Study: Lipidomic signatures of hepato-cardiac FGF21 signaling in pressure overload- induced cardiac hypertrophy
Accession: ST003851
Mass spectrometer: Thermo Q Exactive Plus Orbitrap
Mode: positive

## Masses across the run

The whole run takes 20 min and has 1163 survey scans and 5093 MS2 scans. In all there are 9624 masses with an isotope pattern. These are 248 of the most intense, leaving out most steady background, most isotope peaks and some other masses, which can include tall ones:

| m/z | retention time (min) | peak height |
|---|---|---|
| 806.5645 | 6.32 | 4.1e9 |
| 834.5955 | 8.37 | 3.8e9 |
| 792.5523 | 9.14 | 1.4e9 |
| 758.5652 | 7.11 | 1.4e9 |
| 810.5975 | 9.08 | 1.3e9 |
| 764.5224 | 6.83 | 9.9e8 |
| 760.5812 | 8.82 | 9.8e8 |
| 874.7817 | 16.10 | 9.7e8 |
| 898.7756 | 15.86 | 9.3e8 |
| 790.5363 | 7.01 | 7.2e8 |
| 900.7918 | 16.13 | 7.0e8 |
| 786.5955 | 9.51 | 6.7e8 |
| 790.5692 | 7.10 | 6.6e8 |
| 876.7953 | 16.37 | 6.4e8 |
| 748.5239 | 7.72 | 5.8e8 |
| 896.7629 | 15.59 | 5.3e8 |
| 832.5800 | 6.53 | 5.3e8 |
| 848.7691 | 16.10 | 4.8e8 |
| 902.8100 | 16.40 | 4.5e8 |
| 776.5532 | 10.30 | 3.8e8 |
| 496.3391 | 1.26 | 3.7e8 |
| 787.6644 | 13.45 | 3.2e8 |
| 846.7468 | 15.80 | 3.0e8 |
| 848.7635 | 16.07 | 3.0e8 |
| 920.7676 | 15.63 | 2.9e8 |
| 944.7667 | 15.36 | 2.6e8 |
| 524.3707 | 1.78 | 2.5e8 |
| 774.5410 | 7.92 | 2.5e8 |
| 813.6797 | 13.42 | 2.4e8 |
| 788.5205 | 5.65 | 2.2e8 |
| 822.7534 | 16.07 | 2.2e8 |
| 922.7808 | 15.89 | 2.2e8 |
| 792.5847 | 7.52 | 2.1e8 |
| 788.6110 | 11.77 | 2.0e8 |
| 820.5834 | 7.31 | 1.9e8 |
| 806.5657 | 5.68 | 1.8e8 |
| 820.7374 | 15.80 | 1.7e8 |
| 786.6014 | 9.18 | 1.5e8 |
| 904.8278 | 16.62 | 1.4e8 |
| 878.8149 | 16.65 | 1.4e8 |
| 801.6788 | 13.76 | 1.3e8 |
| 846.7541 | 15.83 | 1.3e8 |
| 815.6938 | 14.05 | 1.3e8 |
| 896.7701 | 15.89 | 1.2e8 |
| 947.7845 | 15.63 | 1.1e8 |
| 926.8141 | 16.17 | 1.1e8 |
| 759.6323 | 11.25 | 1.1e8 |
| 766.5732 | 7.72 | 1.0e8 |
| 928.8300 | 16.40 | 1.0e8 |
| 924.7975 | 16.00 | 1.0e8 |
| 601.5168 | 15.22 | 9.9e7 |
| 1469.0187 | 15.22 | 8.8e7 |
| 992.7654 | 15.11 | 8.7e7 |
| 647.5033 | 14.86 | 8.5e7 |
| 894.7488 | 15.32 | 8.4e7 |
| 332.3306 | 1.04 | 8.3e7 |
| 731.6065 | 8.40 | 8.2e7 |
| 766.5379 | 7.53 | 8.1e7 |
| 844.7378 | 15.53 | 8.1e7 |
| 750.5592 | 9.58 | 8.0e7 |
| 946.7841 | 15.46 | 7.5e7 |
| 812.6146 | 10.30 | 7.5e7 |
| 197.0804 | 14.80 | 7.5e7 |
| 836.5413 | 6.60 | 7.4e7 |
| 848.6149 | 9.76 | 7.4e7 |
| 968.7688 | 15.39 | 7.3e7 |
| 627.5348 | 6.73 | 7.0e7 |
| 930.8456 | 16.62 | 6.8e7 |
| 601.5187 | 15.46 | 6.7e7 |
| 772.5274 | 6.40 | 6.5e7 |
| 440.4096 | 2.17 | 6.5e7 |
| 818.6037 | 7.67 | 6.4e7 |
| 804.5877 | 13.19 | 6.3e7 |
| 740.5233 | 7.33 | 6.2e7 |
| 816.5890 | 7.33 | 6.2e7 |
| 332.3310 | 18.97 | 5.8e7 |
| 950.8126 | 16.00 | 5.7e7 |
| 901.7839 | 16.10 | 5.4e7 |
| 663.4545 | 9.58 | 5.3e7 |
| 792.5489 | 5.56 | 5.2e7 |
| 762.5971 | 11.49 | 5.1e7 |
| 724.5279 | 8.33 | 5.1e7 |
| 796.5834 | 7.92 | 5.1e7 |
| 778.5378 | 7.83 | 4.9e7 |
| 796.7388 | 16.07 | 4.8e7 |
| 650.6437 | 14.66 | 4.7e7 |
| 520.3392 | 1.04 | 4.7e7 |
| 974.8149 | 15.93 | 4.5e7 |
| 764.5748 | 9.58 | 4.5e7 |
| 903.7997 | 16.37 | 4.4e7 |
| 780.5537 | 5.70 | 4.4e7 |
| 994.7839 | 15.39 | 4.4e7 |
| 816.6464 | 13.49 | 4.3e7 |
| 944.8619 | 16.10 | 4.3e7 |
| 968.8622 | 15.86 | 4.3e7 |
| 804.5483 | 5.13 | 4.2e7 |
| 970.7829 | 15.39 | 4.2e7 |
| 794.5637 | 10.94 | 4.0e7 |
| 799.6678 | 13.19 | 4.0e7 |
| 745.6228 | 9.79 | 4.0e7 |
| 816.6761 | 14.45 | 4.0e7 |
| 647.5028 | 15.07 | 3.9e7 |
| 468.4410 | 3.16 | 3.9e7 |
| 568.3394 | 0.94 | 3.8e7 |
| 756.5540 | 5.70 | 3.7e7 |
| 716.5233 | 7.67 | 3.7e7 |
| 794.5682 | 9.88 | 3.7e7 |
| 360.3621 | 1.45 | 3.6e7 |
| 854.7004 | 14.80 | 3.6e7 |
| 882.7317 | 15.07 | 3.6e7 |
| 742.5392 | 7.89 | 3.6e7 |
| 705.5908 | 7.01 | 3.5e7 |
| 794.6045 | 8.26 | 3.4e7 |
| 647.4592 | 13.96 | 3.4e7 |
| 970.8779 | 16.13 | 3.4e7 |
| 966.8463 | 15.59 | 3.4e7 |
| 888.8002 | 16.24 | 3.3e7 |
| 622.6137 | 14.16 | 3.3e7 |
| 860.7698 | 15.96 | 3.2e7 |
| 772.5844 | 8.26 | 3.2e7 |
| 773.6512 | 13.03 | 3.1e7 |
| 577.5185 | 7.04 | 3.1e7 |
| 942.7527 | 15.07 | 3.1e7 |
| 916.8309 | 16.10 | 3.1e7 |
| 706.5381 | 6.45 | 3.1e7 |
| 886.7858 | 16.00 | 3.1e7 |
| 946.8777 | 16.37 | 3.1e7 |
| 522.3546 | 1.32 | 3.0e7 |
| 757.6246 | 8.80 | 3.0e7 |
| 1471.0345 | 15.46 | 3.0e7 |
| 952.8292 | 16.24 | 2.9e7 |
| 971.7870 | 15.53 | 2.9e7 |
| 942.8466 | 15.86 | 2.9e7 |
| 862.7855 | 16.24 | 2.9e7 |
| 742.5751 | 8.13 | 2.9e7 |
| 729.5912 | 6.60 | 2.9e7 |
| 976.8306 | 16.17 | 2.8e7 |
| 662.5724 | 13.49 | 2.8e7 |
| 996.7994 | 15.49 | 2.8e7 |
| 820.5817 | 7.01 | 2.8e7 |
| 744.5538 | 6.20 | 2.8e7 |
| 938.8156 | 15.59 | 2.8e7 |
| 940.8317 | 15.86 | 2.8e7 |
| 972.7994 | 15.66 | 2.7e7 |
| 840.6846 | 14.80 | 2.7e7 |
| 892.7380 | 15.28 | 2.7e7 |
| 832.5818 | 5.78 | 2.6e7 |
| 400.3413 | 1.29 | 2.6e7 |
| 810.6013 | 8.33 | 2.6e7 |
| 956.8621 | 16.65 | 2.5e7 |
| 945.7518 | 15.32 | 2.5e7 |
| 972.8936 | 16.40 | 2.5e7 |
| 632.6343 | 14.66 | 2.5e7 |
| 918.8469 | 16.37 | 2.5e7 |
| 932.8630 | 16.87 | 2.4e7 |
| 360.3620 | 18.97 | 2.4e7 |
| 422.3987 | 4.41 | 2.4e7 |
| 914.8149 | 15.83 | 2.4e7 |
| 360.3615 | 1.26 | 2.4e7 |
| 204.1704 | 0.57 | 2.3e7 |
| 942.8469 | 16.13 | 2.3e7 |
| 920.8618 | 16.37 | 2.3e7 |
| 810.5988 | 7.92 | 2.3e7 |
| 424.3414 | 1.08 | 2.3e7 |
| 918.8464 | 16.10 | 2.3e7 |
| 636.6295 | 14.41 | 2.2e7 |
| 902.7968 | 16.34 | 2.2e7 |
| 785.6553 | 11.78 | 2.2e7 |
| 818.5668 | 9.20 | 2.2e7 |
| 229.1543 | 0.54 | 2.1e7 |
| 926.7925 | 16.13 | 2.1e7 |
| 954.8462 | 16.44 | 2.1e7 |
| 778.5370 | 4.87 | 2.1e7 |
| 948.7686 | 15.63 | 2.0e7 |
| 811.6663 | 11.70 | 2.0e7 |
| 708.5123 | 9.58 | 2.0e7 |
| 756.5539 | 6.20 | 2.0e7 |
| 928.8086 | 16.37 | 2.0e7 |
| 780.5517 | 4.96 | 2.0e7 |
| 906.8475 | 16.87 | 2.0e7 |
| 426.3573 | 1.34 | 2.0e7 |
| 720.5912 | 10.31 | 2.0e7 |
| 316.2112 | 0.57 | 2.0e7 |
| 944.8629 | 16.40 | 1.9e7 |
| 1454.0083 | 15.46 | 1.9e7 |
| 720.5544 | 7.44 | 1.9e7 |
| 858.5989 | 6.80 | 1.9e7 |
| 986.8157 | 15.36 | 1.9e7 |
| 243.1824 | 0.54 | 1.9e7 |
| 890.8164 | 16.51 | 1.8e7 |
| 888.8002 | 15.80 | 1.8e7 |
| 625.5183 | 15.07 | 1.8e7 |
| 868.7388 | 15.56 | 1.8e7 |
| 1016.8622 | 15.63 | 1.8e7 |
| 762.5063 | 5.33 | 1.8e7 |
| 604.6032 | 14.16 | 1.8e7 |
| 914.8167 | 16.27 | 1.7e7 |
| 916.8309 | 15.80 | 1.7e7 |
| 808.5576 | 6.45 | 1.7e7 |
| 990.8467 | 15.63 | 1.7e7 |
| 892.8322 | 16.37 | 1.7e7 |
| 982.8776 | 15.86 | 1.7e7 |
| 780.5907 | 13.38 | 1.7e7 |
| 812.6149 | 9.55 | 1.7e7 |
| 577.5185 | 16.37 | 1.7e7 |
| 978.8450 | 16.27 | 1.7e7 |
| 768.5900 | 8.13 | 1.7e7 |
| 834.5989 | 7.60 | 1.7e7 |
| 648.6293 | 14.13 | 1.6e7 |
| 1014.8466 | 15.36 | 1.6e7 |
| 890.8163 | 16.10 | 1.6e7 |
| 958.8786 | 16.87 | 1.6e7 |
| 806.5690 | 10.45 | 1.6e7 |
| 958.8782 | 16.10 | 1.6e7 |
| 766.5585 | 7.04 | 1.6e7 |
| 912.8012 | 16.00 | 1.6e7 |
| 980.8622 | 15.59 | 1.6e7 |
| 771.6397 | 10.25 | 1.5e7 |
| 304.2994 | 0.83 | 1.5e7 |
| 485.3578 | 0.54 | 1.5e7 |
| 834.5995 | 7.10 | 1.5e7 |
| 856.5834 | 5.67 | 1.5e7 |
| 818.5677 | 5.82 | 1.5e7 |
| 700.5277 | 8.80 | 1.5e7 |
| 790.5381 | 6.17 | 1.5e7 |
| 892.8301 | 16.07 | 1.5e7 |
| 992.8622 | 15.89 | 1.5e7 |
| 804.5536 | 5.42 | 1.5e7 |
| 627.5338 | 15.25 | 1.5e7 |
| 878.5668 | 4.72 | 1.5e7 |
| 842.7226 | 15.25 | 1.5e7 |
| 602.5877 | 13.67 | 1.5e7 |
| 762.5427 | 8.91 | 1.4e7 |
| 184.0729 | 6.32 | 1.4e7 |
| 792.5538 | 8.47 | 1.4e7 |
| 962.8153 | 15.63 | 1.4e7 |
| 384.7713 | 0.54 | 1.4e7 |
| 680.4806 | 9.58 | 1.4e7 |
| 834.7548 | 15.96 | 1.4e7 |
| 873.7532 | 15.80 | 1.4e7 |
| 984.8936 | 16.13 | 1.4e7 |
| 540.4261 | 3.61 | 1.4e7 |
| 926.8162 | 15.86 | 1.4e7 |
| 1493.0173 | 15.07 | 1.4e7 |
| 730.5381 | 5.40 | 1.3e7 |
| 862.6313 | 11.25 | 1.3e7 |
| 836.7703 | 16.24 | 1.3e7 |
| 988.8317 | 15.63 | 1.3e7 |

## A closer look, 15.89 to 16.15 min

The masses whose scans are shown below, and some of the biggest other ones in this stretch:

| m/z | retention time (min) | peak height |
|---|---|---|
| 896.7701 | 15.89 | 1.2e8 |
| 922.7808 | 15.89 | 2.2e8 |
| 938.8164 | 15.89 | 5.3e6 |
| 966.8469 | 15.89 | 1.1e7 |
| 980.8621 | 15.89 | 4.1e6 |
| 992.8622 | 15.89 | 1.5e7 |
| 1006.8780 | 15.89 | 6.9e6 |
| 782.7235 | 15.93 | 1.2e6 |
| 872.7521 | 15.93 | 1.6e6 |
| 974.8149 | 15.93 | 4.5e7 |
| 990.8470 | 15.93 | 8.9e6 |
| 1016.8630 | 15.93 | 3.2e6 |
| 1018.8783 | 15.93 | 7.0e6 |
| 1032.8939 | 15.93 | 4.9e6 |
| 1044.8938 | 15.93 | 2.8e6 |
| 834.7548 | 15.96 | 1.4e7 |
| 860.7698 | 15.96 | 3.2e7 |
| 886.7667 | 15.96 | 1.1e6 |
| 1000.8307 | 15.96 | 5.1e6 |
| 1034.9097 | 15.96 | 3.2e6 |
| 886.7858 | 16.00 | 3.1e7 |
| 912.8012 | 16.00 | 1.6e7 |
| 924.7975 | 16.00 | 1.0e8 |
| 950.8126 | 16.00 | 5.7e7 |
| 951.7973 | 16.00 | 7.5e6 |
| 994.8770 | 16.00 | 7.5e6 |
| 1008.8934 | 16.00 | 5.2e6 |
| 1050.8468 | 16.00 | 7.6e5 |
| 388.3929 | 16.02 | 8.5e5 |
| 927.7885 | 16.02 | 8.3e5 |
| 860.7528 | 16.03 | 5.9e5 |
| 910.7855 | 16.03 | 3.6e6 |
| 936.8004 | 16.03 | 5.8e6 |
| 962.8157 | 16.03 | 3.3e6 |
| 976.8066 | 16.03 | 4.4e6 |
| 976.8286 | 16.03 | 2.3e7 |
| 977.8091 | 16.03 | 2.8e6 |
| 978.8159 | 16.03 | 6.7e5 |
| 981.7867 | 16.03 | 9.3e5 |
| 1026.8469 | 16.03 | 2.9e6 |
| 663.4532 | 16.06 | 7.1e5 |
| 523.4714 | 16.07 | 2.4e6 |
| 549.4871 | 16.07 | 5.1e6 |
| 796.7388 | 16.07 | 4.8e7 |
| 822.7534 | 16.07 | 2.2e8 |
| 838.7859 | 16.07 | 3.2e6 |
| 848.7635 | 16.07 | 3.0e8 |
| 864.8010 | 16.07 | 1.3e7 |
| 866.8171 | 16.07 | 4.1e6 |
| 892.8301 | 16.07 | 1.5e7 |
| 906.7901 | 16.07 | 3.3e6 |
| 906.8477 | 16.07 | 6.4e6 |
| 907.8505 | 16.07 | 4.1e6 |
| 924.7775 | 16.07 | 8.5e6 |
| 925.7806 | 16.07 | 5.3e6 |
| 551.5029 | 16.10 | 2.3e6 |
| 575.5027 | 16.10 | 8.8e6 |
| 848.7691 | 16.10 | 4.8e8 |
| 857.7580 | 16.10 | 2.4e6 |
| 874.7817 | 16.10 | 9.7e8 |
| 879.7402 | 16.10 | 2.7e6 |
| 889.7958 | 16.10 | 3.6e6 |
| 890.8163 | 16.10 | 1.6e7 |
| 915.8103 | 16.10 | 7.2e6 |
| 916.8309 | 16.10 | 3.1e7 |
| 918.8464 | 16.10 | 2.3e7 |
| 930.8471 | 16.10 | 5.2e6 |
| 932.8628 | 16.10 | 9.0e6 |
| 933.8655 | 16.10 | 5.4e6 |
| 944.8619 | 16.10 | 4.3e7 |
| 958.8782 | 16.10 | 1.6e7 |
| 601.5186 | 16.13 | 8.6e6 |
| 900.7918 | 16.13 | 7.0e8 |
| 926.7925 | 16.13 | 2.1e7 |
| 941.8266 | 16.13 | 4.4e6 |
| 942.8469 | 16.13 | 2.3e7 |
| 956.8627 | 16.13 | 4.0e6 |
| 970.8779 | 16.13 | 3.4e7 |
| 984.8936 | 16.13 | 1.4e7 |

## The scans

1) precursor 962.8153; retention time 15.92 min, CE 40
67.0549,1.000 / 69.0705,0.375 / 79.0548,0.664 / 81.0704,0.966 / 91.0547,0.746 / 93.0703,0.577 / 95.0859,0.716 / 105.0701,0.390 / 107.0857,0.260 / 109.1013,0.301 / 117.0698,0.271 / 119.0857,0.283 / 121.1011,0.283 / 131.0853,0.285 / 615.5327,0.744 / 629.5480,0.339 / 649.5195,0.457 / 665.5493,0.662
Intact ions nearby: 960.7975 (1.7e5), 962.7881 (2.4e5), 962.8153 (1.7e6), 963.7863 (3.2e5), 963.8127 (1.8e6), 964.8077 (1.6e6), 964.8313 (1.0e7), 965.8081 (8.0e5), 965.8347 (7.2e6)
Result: Ion C62H108NO6+, likely [M+NH4]+ of C62H104O6; structure open. Class: Glycerolipids.
Peak assignments: 67.0549 C5H7+ | 69.0705 C5H9+ | 79.0548 C6H7+ | 81.0704 C6H9+ | 91.0547 C7H7+ | 93.0703 C7H9+ | 95.0859 C7H11+ | 105.0701 C8H9+ | 107.0857 C8H11+ | 109.1013 C8H13+ | 117.0698 C9H9+ | 119.0857 C9H11+ | 121.1011 C9H13+ | 131.0853 C10H11+ | 649.5195 C43H69O4+ | 665.5493 C44H73O4+

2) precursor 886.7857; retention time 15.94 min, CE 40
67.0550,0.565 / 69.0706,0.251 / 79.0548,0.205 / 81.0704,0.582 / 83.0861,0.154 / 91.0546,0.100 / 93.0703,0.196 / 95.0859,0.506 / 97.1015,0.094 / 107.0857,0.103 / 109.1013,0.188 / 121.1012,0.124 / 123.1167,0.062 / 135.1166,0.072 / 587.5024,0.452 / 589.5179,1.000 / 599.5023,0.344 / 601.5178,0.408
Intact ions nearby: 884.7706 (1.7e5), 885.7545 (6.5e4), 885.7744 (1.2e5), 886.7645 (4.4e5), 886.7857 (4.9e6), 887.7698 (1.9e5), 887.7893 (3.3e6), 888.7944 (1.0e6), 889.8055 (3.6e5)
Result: Lipid: TG 53:4 (C56H100O6, [M+NH4]+).
Peak assignments: 67.0550 C5H7+ | 69.0706 C5H9+ | 79.0548 C6H7+ | 81.0704 C6H9+ | 83.0861 C6H11+ | 91.0546 C7H7+ | 93.0703 C7H9+ | 95.0859 C7H11+ | 97.1015 C7H13+ | 107.0857 C8H11+ | 109.1013 C8H13+ | 121.1012 C9H13+ | 123.1167 C9H15+ | 135.1166 C10H15+ | 587.5024 C38H67O4+ | 589.5179 C38H69O4+ | 599.5023 C39H67O4+ | 601.5178 C39H69O4+

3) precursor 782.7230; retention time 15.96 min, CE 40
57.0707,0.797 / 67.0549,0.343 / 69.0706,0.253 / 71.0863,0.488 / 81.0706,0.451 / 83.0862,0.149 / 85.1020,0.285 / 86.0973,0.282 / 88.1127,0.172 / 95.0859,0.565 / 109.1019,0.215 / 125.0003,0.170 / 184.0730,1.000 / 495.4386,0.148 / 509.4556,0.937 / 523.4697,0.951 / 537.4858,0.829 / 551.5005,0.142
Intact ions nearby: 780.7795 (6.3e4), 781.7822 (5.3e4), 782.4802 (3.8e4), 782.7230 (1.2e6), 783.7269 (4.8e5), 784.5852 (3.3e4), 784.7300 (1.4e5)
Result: Formula only (level 4): ion C48H96NO6+; adduct uncertain.
Peak assignments: 57.0707 C4H9+ | 67.0549 C5H7+ | 69.0706 C5H9+ | 71.0863 C5H11+ | 81.0706 C6H9+ | 83.0862 C6H11+ | 85.1020 C6H13+ | 86.0973 C5H12N+ | 88.1127 C5H14N+ | 95.0859 C7H11+ | 109.1019 C8H13+ | 509.4556 C32H61O4+

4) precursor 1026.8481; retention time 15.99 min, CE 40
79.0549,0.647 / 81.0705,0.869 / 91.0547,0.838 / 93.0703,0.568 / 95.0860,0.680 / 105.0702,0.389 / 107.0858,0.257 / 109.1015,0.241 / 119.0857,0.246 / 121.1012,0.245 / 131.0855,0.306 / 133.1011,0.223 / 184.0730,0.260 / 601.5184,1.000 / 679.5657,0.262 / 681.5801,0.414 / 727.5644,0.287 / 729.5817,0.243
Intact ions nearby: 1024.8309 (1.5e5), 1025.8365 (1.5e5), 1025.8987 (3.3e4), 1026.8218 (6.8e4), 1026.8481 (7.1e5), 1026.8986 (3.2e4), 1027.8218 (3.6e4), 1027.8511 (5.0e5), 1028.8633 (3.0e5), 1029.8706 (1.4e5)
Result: Tentative composition C67H112NO6+.
Peak assignments: 79.0549 C6H7+ | 81.0705 C6H9+ | 91.0547 C7H7+ | 93.0703 C7H9+ | 95.0860 C7H11+ | 105.0702 C8H9+ | 107.0858 C8H11+ | 109.1015 C8H13+ | 119.0857 C9H11+ | 121.1012 C9H13+ | 131.0855 C10H11+ | 133.1011 C10H13+ | 601.5184 C39H69O4+ | 679.5657 C45H75O4+ | 681.5801 C45H77O4+ | 727.5644 C49H75O4+ | 729.5817 C49H77O4+

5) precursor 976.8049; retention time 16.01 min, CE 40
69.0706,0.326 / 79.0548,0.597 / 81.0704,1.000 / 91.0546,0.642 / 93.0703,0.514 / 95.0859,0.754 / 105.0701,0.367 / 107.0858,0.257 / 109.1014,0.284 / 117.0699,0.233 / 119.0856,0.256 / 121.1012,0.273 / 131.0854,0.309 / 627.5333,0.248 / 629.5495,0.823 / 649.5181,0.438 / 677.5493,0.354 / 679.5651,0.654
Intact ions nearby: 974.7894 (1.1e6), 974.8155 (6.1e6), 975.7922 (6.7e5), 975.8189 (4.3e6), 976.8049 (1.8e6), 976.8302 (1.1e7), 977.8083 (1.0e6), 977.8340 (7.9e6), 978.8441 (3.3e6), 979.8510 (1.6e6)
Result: Low-mass fragments fit 131.0854 C10H11+, 121.1012 C9H13+, 119.0856 C9H11+, 117.0699 C9H9+, 109.1014 C8H13+, 107.0858 C8H11+, 105.0701 C8H9+, 95.0859 C7H11+, 93.0703 C7H9+, 91.0546 C7H7+, 81.0704 C6H9+, 79.0548 C6H7+, 69.0706 C5H9+. Often a marker: 91.0546 (benzyl or tropylium); isomers are possible. The spectrum may be mixed.

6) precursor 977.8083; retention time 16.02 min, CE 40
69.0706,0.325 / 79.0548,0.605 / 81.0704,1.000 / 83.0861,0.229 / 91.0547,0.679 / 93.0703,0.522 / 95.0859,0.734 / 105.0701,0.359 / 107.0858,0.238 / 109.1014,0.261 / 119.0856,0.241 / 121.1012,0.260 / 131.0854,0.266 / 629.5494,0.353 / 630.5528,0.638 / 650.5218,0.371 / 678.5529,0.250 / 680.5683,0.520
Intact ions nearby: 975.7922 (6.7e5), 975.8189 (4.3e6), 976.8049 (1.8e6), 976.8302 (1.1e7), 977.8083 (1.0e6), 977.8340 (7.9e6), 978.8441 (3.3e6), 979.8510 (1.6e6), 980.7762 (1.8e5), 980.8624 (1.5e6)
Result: Low-mass fragments fit 131.0854 C10H11+, 121.1012 C9H13+, 119.0856 C9H11+, 109.1014 C8H13+, 107.0858 C8H11+, 105.0701 C8H9+, 95.0859 C7H11+, 93.0703 C7H9+, 91.0547 C7H7+, 83.0861 C6H11+, 81.0704 C6H9+, 79.0548 C6H7+, 69.0706 C5H9+. Often a marker: 91.0547 (benzyl or tropylium); isomers are possible. The spectrum may be mixed.

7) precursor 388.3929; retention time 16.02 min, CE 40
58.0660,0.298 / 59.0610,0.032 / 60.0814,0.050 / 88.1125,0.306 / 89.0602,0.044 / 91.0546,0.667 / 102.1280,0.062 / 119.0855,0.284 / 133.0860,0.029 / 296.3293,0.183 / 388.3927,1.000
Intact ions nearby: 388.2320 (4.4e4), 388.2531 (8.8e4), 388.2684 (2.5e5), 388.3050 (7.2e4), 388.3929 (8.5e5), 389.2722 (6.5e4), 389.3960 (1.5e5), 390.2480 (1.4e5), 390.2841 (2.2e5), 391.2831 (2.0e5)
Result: Likely N-Benzyldimethylstearyl ammonium, CCCCCCCCCCCCCCCCCC[N+](C)(C)Cc1ccccc1 or a close isomer (C27H50N, [M]+).
Peak assignments: 58.0660 C3H8N+ | 60.0814 C3H10N+ | 88.1125 C5H14N+ | 91.0546 C7H7+ | 102.1280 C6H16N+ | 119.0855 C9H11+ | 388.3927 precursor

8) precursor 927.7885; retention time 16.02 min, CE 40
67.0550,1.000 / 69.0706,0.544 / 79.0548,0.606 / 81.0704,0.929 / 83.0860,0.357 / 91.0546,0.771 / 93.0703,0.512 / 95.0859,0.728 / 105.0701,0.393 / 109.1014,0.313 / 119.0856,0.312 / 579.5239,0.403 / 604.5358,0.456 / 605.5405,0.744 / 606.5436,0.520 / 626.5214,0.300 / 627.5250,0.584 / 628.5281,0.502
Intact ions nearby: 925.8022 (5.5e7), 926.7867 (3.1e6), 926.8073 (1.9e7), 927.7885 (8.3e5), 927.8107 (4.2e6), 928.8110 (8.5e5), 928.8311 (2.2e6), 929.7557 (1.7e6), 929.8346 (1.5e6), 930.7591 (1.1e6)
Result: Low-mass fragments fit 119.0856 C9H11+, 109.1014 C8H13+, 105.0701 C8H9+, 95.0859 C7H11+, 93.0703 C7H9+, 91.0546 C7H7+, 83.0860 C6H11+, 81.0704 C6H9+, 79.0548 C6H7+, 69.0706 C5H9+, 67.0550 C5H7+. Often a marker: 91.0546 (benzyl or tropylium); isomers are possible. The spectrum may be mixed.

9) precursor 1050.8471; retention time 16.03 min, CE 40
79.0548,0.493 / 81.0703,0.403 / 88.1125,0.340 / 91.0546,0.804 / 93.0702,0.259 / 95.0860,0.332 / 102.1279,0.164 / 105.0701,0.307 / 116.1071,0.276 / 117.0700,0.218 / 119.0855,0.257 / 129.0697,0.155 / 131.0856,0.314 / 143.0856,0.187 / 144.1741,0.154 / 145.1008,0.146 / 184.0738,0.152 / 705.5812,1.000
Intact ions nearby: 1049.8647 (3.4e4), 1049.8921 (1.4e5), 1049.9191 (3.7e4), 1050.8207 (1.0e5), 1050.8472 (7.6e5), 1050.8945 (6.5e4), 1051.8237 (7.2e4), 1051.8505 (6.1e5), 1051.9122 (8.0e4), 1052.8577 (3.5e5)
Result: Ion formula C69H112NO6+; adduct and structure open.
Peak assignments: 79.0548 C6H7+ | 81.0703 C6H9+ | 91.0546 C7H7+ | 93.0702 C7H9+ | 95.0860 C7H11+ | 105.0701 C8H9+ | 117.0700 C9H9+ | 119.0855 C9H11+ | 129.0697 C10H9+ | 131.0856 C10H11+ | 143.0856 C11H11+ | 145.1008 C11H13+ | 705.5812 C47H77O4+

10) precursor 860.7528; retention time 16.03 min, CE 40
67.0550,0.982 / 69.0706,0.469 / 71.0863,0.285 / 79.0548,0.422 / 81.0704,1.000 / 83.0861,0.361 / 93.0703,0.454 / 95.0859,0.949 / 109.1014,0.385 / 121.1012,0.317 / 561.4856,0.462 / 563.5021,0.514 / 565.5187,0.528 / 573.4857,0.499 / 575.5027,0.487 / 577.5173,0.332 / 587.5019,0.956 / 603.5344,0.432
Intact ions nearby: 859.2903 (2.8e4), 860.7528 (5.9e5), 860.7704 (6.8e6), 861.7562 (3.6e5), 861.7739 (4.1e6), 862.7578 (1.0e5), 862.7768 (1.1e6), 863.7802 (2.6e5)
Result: Low-mass fragments fit 121.1012 C9H13+, 109.1014 C8H13+, 95.0859 C7H11+, 93.0703 C7H9+, 83.0861 C6H11+, 81.0704 C6H9+, 79.0548 C6H7+, 71.0863 C5H11+, 69.0706 C5H9+, 67.0550 C5H7+. The spectrum may be mixed.

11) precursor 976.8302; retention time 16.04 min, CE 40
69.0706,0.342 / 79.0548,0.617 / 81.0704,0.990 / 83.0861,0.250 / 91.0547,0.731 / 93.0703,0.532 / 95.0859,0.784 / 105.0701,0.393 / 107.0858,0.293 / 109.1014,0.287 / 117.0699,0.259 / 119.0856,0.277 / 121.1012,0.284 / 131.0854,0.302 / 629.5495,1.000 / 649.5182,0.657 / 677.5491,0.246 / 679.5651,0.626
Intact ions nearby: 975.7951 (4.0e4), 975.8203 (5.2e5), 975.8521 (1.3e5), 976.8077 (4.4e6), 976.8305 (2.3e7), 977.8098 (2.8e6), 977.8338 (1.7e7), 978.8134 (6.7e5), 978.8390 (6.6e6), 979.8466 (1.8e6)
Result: triacylglycerol; TG 60:8; C63H106O6; [M+NH4]+. Sum composition; the individual chains are not resolved.
Peak assignments: 69.0706 C5H9+ | 79.0548 C6H7+ | 81.0704 C6H9+ | 83.0861 C6H11+ | 91.0547 C7H7+ | 93.0703 C7H9+ | 95.0859 C7H11+ | 105.0701 C8H9+ | 107.0858 C8H11+ | 109.1014 C8H13+ | 117.0699 C9H9+ | 119.0856 C9H11+ | 121.1012 C9H13+ | 131.0854 C10H11+ | 629.5495 C41H73O4+ | 649.5182 C43H69O4+ | 677.5491 C45H73O4+ | 679.5651 C45H75O4+

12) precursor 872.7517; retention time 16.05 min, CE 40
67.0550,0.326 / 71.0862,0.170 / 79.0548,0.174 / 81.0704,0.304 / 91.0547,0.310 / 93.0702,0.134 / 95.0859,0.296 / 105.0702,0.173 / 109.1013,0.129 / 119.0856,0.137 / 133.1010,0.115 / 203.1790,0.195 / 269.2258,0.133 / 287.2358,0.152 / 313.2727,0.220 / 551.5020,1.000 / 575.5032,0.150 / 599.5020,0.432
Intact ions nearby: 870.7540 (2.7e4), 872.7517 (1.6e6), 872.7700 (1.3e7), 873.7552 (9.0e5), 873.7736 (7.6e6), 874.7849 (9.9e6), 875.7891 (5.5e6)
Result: Low-mass fragments fit 133.1010 C10H13+, 119.0856 C9H11+, 109.1013 C8H13+, 105.0702 C8H9+, 95.0859 C7H11+, 93.0702 C7H9+, 91.0547 C7H7+, 81.0704 C6H9+, 79.0548 C6H7+, 71.0862 C5H11+, 67.0550 C5H7+. Often a marker: 91.0547 (benzyl or tropylium); isomers are possible. The spectrum may be mixed.

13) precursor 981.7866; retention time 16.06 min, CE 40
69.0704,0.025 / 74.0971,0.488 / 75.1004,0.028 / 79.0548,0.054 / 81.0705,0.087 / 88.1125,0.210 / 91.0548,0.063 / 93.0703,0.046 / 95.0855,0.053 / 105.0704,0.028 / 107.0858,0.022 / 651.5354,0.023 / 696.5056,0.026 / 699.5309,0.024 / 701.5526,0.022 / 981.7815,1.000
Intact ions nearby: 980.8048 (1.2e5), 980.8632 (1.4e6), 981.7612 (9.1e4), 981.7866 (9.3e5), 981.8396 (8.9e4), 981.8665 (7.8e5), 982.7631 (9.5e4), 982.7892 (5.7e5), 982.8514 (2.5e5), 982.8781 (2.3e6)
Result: Appears at about the same time as scan 11, and the two masses fit one molecule, C63H106O6, as [M+NH4]+ there and [M+Na]+ here. From this scan alone: Low-mass fragments fit 105.0704 C8H9+, 95.0855 C7H11+, 93.0703 C7H9+, 91.0548 C7H7+, 88.1125 C5H14N+, 81.0705 C6H9+, 79.0548 C6H7+, 74.0971 C4H12N+, 69.0704 C5H9+. The spectrum may be mixed.

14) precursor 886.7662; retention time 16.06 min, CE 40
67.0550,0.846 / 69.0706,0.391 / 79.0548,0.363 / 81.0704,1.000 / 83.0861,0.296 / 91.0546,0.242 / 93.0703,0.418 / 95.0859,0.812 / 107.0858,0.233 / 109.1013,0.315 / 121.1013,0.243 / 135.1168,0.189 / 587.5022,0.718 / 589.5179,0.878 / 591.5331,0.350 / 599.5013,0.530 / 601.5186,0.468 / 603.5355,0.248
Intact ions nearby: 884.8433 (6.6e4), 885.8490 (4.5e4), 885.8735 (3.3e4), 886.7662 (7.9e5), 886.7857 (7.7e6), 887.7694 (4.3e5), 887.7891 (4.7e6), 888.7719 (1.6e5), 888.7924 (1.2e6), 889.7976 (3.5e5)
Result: Low-mass fragments fit 135.1168 C10H15+, 121.1013 C9H13+, 109.1013 C8H13+, 107.0858 C8H11+, 95.0859 C7H11+, 93.0703 C7H9+, 91.0546 C7H7+, 83.0861 C6H11+, 81.0704 C6H9+, 79.0548 C6H7+, 69.0706 C5H9+, 67.0550 C5H7+. Often a marker: 91.0546 (benzyl or tropylium); isomers are possible. The spectrum may be mixed.

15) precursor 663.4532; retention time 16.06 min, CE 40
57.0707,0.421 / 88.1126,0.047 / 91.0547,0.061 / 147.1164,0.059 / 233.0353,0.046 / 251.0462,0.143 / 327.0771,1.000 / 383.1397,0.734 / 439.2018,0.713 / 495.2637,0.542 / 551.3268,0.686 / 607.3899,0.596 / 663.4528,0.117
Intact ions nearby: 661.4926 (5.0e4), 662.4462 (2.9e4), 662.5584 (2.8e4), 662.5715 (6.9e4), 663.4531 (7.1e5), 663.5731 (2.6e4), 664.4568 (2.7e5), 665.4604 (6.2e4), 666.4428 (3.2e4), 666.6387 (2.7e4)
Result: Tentative composition C42H64O4P+. The call may need more than this one scan.

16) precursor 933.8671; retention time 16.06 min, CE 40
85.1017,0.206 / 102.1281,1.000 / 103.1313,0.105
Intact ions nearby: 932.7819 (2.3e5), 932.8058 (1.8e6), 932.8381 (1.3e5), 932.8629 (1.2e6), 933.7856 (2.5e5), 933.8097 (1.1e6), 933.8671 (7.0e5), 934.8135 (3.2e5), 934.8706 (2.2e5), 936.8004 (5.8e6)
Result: Tentative composition C59H114NO6+. What was isolated is the M+1 isotope of that ion. The spectrum may be mixed.

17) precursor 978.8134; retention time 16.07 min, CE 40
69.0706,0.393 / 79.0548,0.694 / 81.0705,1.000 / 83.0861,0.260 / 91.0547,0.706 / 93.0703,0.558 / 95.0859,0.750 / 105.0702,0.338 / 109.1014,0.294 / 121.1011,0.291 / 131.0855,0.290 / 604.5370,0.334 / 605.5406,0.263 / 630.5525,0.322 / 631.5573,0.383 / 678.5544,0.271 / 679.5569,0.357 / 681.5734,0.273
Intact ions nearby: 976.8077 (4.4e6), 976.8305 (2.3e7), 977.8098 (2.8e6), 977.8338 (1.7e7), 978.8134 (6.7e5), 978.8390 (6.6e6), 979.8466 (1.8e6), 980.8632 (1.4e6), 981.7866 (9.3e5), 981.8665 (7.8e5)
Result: Low-mass fragments fit 131.0855 C10H11+, 121.1011 C9H13+, 109.1014 C8H13+, 105.0702 C8H9+, 95.0859 C7H11+, 93.0703 C7H9+, 91.0547 C7H7+, 83.0861 C6H11+, 81.0705 C6H9+, 79.0548 C6H7+, 69.0706 C5H9+. Often a marker: 91.0547 (benzyl or tropylium); isomers are possible. The spectrum may be mixed.

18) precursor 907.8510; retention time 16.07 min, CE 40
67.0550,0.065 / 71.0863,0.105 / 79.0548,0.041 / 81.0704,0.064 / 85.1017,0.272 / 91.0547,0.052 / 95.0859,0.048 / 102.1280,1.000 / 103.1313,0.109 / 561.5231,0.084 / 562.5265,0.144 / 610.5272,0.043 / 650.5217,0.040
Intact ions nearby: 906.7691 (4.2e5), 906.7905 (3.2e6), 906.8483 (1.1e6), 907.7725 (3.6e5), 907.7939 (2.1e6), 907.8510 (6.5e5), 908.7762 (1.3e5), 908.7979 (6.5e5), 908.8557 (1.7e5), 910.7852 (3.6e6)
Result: Tentative composition C57H112NO6+. What was isolated is the M+1 isotope of that ion. The spectrum may be mixed.

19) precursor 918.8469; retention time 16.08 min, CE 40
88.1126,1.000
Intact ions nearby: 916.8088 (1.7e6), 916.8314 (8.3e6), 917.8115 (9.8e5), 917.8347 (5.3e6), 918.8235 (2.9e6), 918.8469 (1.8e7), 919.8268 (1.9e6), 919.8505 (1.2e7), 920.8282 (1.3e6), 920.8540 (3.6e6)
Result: Tentative composition C58H112NO6+.

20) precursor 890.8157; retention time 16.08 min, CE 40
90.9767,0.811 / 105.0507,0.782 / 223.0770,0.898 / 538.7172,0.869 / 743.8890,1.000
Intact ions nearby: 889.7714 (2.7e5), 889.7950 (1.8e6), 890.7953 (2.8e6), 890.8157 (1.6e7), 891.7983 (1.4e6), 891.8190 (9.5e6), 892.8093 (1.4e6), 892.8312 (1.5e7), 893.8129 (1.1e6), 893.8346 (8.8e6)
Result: Tentative composition C56H108NO6+. Much of the strong signal is not assigned to this ion.

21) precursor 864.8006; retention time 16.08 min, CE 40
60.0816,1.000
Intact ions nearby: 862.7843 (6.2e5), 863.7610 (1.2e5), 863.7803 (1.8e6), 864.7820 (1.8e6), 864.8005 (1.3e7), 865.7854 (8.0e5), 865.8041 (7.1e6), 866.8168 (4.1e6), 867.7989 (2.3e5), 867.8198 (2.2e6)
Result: Tentative composition C54H106NO6+. A better scan would help confirm this.
Peak assignments: 60.0816 C3H10N+

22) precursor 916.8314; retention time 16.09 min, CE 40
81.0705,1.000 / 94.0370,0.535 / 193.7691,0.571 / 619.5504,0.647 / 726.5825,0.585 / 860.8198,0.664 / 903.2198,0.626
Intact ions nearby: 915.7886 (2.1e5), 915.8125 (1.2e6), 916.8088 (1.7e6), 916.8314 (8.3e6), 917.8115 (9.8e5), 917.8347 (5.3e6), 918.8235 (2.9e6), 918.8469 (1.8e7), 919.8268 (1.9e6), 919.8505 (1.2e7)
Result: Tentative composition C58H110NO6+. Much of the strong signal is not assigned to this ion.

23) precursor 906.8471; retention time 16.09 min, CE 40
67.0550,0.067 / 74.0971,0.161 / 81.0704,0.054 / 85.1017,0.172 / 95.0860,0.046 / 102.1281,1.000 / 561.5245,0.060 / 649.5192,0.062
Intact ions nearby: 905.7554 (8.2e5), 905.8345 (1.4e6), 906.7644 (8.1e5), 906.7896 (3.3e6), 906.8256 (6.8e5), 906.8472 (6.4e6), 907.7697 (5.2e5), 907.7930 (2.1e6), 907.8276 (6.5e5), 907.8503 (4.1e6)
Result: Tentative composition C57H112NO6+.
Peak assignments: 67.0550 C5H7+ | 81.0704 C6H9+ | 85.1017 C6H13+ | 95.0860 C7H11+ | 561.5245 C37H69O3+

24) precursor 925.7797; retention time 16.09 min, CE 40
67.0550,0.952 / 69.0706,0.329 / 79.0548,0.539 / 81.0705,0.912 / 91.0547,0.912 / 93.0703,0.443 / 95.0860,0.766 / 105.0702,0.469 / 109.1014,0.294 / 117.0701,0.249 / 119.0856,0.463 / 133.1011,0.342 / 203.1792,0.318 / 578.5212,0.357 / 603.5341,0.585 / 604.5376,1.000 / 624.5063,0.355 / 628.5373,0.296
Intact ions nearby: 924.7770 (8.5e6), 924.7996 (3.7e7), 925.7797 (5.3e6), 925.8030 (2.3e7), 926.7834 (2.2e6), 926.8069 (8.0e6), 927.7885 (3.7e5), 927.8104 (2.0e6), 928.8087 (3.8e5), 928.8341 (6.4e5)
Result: Low-mass fragments fit 133.1011 C10H13+, 119.0856 C9H11+, 117.0701 C9H9+, 109.1014 C8H13+, 105.0702 C8H9+, 95.0860 C7H11+, 93.0703 C7H9+, 91.0547 C7H7+, 81.0705 C6H9+, 79.0548 C6H7+, 69.0706 C5H9+, 67.0550 C5H7+. Often a marker: 91.0547 (benzyl or tropylium); isomers are possible. The spectrum may be mixed.

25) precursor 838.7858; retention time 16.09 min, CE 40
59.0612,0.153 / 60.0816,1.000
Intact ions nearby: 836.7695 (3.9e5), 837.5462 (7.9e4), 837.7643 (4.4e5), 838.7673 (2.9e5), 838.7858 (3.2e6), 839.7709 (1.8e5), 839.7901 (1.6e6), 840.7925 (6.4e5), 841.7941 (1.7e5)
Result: Low-mass fragments fit 60.0816 C3H10N+, 59.0612 C2H7N2+.

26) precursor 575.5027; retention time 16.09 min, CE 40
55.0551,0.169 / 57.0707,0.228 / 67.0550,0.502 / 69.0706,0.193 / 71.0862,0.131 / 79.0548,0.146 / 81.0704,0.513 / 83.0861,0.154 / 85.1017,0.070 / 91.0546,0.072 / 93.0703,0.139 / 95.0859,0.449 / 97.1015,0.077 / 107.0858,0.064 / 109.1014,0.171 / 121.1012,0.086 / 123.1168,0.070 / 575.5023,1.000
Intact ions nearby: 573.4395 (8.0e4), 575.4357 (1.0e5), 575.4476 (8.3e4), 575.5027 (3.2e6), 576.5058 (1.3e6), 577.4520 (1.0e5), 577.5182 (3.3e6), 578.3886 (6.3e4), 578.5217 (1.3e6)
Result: Ion formula C37H67O4+; adduct and structure open. Class: Glycerolipids.
Peak assignments: 55.0551 C4H7+ | 57.0707 C4H9+ | 67.0550 C5H7+ | 69.0706 C5H9+ | 71.0862 C5H11+ | 79.0548 C6H7+ | 81.0704 C6H9+ | 83.0861 C6H11+ | 85.1017 C6H13+ | 91.0546 C7H7+ | 93.0703 C7H9+ | 95.0859 C7H11+ | 97.1015 C7H13+ | 107.0858 C8H11+ | 109.1014 C8H13+ | 121.1012 C9H13+ | 123.1168 C9H15+ | 575.5023 precursor

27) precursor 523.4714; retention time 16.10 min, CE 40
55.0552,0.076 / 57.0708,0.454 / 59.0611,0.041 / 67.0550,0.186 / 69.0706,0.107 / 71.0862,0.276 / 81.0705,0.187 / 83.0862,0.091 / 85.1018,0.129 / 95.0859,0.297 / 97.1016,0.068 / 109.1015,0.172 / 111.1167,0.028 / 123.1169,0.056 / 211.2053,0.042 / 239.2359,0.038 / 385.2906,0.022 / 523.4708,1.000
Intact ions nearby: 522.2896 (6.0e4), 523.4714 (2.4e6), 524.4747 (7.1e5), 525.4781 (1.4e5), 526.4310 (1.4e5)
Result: Ion formula C33H63O4+; adduct and structure open.
Peak assignments: 55.0552 C4H7+ | 57.0708 C4H9+ | 67.0550 C5H7+ | 69.0706 C5H9+ | 71.0862 C5H11+ | 81.0705 C6H9+ | 83.0862 C6H11+ | 85.1018 C6H13+ | 95.0859 C7H11+ | 97.1016 C7H13+ | 109.1015 C8H13+ | 111.1167 C8H15+ | 123.1169 C9H15+ | 211.2053 C14H27O+ | 523.4708 precursor

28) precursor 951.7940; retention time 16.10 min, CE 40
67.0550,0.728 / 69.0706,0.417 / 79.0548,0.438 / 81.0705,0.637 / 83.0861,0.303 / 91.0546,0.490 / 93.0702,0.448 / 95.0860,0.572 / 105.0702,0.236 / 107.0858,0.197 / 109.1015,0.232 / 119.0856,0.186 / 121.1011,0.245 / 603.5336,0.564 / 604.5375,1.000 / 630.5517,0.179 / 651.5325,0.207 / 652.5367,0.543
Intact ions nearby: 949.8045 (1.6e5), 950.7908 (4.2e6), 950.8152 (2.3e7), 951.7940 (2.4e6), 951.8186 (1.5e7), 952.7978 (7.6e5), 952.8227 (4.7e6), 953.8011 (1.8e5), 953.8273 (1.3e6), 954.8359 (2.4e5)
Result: Low-mass fragments fit 121.1011 C9H13+, 119.0856 C9H11+, 109.1015 C8H13+, 107.0858 C8H11+, 105.0702 C8H9+, 95.0860 C7H11+, 93.0702 C7H9+, 91.0546 C7H7+, 83.0861 C6H11+, 81.0705 C6H9+, 79.0548 C6H7+, 69.0706 C5H9+, 67.0550 C5H7+. Often a marker: 91.0546 (benzyl or tropylium); isomers are possible. The spectrum may be mixed.

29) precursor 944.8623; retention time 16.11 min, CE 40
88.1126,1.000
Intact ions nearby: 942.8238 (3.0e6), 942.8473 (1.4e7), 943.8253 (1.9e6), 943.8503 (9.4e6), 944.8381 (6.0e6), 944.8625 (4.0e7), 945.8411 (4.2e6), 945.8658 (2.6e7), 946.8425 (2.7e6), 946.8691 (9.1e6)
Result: Tentative composition C60H114NO6+.

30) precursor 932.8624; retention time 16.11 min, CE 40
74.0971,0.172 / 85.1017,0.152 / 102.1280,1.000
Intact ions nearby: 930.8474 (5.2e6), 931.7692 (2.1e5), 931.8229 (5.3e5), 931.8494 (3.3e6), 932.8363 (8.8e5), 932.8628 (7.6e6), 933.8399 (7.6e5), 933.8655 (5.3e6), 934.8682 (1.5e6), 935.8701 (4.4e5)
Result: Tentative composition C59H114NO6+.
Peak assignments: 85.1017 C6H13+

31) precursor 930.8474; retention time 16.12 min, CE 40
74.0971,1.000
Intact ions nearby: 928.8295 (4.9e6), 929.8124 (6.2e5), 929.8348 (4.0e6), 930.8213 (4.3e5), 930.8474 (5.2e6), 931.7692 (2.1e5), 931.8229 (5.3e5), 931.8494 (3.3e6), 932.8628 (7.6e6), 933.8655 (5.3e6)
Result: Ion formula C59H112NO6+; adduct and structure open.

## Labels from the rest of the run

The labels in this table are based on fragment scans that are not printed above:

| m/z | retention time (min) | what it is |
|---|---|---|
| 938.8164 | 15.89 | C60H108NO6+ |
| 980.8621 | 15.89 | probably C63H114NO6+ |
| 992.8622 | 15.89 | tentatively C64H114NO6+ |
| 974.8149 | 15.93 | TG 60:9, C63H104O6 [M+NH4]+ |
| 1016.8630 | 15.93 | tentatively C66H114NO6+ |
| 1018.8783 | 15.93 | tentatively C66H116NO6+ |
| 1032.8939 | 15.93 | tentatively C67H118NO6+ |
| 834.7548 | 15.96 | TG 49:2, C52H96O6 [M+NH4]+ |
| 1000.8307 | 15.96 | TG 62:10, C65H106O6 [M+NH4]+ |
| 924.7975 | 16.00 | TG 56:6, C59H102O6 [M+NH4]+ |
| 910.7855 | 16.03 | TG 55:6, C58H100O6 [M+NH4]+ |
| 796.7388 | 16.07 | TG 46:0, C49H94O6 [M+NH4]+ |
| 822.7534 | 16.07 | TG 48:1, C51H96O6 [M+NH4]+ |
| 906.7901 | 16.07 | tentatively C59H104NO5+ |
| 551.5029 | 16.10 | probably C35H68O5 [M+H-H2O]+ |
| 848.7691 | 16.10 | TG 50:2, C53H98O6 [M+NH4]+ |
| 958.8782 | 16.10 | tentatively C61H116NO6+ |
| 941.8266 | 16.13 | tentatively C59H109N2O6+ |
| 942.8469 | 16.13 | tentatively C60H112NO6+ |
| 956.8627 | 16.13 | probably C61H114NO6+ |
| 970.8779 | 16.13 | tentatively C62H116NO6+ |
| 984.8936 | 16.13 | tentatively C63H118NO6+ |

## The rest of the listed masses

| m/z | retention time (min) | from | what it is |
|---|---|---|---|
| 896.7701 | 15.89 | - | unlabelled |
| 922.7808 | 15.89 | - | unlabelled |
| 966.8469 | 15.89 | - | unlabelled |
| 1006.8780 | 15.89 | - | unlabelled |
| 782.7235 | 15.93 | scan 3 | C48H96NO6+ |
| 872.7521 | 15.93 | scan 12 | unlabelled |
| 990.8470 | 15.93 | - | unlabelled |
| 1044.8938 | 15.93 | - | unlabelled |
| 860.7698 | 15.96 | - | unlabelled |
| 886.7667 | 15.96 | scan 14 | unlabelled |
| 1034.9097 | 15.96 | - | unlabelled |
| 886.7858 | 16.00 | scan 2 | TG 53:4, C56H100O6 [M+NH4]+ |
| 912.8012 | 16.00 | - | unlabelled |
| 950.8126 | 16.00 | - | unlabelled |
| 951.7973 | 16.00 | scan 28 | unlabelled |
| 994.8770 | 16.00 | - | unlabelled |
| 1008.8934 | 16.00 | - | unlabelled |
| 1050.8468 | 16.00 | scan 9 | C69H112NO6+ |
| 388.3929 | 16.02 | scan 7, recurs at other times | likely N-Benzyldimethylstearyl ammonium or an isomer, C27H50N [M]+, usually a lab contaminant (perhaps background, or a peak's tail) |
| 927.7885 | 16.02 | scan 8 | unlabelled |
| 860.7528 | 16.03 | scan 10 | unlabelled |
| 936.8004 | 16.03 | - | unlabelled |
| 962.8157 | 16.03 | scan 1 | probably C62H104O6 [M+NH4]+ |
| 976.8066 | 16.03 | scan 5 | unlabelled |
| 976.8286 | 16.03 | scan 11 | TG 60:8, C63H106O6 [M+NH4]+ |
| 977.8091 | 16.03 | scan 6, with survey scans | probably an isotope peak of 976.8066 |
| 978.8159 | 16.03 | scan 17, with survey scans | probably an isotope peak of 976.8066 |
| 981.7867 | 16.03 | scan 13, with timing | probably [M+Na]+ of the molecule that gives 976.8286 (TG 60:8) |
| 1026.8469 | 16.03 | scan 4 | tentatively C67H112NO6+ |
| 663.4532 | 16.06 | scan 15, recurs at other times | tentatively C42H64O4P+ (perhaps background, or a peak's tail) |
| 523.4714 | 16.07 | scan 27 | C33H63O4+ |
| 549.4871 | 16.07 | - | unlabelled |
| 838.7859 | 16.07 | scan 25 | unlabelled |
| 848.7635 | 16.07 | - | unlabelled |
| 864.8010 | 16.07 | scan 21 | tentatively C54H106NO6+ |
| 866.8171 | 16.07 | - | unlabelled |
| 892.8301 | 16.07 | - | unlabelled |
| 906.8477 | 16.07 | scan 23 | tentatively C57H112NO6+ |
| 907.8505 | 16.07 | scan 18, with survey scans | probably an isotope peak of 906.8477 |
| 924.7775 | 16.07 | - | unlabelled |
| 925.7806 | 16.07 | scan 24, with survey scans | probably an isotope peak of 924.7775 |
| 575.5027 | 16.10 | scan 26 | C37H67O4+ |
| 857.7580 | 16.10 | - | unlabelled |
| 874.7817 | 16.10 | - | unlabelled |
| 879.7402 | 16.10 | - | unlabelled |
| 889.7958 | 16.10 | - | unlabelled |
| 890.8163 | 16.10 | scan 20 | tentatively C56H108NO6+ (the spectrum may be mixed) |
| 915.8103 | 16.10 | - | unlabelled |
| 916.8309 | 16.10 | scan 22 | tentatively C58H110NO6+ (the spectrum may be mixed) |
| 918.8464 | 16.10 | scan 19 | tentatively C58H112NO6+ |
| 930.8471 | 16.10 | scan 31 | C59H112NO6+ |
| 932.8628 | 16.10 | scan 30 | tentatively C59H114NO6+ |
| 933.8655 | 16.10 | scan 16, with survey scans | probably an isotope peak of 932.8628 |
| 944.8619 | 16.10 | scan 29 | tentatively C60H114NO6+ |
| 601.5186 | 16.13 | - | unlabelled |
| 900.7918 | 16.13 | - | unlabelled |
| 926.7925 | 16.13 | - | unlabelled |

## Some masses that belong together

- At 16.03 min, 2 masses probably come from one molecule, TG 60:8 (C63H106O6): 976.8286 [M+NH4]+ and 981.7867 [M+Na]+.